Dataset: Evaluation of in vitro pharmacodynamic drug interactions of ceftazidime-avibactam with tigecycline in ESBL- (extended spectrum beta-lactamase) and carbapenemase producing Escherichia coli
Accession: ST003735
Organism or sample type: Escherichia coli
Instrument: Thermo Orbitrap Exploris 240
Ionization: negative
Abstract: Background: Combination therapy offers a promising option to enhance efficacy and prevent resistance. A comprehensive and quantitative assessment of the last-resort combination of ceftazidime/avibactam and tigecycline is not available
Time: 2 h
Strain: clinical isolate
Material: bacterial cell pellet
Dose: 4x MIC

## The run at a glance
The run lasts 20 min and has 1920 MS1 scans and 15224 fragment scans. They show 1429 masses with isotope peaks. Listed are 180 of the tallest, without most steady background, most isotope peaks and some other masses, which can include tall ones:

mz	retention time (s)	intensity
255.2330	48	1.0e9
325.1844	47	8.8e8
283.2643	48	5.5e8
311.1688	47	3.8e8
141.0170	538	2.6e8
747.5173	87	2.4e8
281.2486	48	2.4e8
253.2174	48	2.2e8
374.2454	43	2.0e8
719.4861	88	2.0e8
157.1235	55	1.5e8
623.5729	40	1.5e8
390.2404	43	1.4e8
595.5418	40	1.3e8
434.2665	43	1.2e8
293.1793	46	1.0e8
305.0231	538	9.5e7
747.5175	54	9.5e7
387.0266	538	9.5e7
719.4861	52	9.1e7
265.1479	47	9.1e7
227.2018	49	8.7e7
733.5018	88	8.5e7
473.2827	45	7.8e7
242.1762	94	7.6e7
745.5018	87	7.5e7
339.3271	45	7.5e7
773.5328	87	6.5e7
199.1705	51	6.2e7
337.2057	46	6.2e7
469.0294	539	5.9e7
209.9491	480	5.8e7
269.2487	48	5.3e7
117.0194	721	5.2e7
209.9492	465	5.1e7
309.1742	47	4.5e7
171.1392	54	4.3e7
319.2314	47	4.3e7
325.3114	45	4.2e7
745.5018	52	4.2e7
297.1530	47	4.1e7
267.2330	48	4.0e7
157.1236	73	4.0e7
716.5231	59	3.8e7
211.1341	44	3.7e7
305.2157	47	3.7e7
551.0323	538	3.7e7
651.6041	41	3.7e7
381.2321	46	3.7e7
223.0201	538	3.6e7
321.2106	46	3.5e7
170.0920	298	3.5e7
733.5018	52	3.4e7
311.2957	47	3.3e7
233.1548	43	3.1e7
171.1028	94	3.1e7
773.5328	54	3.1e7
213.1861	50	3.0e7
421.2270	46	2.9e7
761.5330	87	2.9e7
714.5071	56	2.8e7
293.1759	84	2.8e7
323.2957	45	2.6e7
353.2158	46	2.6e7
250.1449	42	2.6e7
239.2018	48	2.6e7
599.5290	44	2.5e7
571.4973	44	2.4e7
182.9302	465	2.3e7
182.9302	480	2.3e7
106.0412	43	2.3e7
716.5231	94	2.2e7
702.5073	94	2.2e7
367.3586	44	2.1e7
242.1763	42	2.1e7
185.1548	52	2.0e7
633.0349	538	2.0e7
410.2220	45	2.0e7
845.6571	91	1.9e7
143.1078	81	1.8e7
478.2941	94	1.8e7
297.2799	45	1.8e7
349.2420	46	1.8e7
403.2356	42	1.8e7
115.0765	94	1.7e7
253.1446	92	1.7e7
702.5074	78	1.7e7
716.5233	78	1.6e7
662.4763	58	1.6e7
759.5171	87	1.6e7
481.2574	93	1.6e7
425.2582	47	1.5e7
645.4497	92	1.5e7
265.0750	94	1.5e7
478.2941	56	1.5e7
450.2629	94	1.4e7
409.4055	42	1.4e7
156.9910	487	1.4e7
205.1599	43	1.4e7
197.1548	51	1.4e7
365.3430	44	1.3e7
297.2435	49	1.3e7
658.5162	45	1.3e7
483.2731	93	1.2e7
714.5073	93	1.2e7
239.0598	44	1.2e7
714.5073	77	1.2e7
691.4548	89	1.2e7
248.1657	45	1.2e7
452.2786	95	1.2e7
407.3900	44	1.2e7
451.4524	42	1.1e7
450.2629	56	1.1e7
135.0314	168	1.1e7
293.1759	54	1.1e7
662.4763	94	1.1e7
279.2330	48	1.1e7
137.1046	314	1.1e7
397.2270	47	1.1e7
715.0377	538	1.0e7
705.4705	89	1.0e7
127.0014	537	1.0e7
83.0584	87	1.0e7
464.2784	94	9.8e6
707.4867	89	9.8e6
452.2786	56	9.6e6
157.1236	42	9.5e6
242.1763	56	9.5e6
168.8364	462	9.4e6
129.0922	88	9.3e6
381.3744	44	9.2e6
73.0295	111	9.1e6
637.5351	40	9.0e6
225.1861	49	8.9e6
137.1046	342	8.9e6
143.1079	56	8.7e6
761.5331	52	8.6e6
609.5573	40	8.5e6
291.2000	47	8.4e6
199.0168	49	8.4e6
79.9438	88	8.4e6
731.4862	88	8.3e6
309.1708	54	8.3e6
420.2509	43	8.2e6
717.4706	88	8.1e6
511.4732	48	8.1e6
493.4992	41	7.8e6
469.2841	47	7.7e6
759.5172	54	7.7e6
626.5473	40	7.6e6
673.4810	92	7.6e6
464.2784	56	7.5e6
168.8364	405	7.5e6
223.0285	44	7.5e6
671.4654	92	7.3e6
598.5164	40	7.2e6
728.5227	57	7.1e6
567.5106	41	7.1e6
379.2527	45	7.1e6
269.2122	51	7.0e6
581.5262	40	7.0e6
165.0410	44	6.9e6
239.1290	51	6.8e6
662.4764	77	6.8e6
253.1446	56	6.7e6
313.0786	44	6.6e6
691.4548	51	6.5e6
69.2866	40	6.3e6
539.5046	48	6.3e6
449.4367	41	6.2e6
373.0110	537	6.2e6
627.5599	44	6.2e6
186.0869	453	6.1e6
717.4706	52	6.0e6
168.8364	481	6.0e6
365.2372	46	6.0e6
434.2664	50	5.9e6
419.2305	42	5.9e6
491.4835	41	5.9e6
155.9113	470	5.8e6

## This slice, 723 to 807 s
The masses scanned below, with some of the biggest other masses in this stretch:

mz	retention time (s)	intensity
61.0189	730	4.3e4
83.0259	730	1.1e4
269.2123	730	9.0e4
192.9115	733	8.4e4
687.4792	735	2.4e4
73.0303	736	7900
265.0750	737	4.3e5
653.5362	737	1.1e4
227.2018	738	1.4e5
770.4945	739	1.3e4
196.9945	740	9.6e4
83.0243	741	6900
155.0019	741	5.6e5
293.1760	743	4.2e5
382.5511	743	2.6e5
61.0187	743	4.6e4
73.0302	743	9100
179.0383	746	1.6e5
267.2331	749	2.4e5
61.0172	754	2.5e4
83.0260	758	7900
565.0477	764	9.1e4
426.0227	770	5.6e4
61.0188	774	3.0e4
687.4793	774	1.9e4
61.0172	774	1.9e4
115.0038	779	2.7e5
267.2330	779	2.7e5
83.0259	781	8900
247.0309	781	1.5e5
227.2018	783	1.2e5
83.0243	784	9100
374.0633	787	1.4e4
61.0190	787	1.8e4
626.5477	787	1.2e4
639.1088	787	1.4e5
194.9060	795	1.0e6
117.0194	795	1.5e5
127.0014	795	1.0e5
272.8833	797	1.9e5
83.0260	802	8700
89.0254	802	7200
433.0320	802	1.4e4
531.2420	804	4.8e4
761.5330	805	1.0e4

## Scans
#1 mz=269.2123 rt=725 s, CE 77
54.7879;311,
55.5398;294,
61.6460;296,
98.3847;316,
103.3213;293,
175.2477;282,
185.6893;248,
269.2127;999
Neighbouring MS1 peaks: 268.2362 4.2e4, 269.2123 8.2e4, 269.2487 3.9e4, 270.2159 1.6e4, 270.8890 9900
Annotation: Ion formula C16H29O3-; adduct and structure open. May be an in-source fragment. Much of the strong signal is not assigned to this ion.

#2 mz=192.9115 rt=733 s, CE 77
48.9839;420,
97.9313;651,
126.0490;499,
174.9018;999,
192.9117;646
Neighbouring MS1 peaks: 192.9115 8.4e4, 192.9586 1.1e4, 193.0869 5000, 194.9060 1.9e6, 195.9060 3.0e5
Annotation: Reads as inorganic or metal-containing ion.

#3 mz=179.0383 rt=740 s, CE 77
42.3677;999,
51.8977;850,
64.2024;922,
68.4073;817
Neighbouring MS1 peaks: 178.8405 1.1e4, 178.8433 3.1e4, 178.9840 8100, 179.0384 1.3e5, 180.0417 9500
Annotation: Reads as inorganic or metal-containing ion. A better scan would help confirm this.

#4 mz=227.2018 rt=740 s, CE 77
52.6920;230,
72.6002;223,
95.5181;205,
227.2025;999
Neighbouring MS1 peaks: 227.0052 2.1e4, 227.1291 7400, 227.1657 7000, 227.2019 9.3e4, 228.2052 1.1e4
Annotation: Ion formula probably C14H27O2-. A better scan would help confirm this.

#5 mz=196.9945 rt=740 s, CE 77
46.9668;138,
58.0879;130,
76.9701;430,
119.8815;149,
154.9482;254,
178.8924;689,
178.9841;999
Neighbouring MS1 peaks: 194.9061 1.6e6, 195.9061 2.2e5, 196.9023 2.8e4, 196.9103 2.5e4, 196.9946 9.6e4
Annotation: Reads as inorganic or metal-containing ion.

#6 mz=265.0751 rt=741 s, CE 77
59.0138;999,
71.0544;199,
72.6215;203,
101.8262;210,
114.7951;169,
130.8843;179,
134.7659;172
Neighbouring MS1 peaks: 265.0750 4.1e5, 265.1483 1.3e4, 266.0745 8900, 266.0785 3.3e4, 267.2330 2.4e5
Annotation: Ion formula probably C10H17O6S-. Much of the strong signal is not assigned to this ion.

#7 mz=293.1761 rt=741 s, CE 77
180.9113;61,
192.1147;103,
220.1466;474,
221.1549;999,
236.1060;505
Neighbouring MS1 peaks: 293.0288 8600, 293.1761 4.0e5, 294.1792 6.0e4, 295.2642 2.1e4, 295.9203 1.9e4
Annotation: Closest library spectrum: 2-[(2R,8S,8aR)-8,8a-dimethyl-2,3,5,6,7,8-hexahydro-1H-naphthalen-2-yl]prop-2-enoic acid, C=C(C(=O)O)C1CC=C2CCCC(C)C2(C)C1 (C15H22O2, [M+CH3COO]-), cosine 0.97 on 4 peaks; too weak to name it. Ranked ion formulas (unconfirmed): C17H25O4-, score 0.87.

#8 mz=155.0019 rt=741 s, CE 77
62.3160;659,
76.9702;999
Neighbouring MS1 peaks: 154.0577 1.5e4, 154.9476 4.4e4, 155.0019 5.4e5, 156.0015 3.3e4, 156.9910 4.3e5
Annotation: Ion formula probably C3H7O5S-. A better scan would help confirm this.
Peak formulas, by exact mass: 76.9702: CHO2S- loss of C2H6O3

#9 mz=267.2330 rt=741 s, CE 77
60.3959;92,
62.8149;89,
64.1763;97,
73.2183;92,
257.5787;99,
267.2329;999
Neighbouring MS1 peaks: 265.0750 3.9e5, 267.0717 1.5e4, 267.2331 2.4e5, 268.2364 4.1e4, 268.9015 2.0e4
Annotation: Ion formula probably C17H31O2-. A better scan would help confirm this.

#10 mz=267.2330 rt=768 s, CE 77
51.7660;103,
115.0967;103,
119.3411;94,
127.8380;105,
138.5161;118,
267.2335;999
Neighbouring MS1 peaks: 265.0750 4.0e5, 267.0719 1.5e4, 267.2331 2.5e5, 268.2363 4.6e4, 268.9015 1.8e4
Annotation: Ion formula probably C17H31O2-. A better scan would help confirm this.

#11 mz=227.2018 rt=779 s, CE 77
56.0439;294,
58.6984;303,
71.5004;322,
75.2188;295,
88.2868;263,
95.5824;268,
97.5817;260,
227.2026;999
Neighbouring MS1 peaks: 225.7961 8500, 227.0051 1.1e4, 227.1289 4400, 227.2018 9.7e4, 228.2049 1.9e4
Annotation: Ion formula probably C14H27O2-. May be an in-source fragment. Much of the strong signal is not assigned to this ion.

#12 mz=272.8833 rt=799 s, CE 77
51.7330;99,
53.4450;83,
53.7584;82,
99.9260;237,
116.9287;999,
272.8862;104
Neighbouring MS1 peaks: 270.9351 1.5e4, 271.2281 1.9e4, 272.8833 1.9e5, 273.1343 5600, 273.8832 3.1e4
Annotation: Reads as inorganic or metal-containing ion. A better scan would help confirm this.

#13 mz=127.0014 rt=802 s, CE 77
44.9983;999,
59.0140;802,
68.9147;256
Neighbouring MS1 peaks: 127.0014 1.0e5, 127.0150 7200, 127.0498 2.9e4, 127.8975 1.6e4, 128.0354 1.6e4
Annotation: Likely salt cluster ion: C3H4O4Na-.

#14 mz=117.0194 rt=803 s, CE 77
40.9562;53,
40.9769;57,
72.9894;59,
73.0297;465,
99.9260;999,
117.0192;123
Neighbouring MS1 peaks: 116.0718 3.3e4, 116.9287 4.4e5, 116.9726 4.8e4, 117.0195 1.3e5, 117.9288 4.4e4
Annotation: Ion formula C4H5O4-; adduct and structure open. The spectrum may be mixed.

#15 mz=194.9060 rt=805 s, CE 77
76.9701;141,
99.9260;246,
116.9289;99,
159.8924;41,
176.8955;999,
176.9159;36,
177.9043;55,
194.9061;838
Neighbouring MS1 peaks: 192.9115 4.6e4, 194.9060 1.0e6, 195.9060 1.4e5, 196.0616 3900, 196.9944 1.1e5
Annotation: Reads as inorganic or metal-containing ion.

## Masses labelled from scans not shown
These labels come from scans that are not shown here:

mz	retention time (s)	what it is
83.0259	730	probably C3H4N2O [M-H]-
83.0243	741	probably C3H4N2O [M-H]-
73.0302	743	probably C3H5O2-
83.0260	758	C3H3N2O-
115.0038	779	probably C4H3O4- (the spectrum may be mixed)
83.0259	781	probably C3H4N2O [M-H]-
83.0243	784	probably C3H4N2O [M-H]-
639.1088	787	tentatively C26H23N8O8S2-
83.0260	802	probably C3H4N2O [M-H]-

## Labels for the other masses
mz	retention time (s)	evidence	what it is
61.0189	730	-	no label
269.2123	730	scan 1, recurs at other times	probably C16H29O3- (the spectrum may be mixed) (perhaps background, or a peak's tail)
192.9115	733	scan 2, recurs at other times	probably an inorganic or metal-containing ion (perhaps background, or a peak's tail)
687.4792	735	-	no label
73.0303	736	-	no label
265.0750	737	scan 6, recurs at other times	tentatively C10H17O6S- (the spectrum may be mixed) (perhaps background, or a peak's tail)
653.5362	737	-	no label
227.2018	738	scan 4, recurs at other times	tentatively C14H27O2- (perhaps background, or a peak's tail)
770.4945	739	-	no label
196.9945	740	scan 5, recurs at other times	probably an inorganic or metal-containing ion (perhaps background, or a peak's tail)
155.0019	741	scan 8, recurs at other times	tentatively C3H7O5S- (perhaps background, or a peak's tail)
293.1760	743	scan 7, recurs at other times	no label (perhaps background, or a peak's tail)
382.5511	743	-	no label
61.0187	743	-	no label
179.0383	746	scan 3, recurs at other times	probably an inorganic or metal-containing ion (perhaps background, or a peak's tail)
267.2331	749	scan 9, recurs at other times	tentatively C17H31O2- (perhaps background, or a peak's tail)
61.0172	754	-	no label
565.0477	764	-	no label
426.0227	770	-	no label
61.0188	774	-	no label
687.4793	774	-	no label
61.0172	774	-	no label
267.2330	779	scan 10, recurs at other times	tentatively C17H31O2- (perhaps background, or a peak's tail)
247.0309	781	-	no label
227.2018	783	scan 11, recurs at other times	tentatively C14H27O2- (the spectrum may be mixed) (perhaps background, or a peak's tail)
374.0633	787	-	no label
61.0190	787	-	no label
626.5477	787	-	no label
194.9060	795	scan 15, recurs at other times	probably an inorganic or metal-containing ion (perhaps background, or a peak's tail)
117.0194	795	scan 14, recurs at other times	probably C4H5O4- (the spectrum may be mixed) (perhaps background, or a peak's tail)
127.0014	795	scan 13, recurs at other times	probably a salt cluster ion (perhaps background, or a peak's tail)
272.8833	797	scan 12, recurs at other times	probably an inorganic or metal-containing ion (perhaps background, or a peak's tail)
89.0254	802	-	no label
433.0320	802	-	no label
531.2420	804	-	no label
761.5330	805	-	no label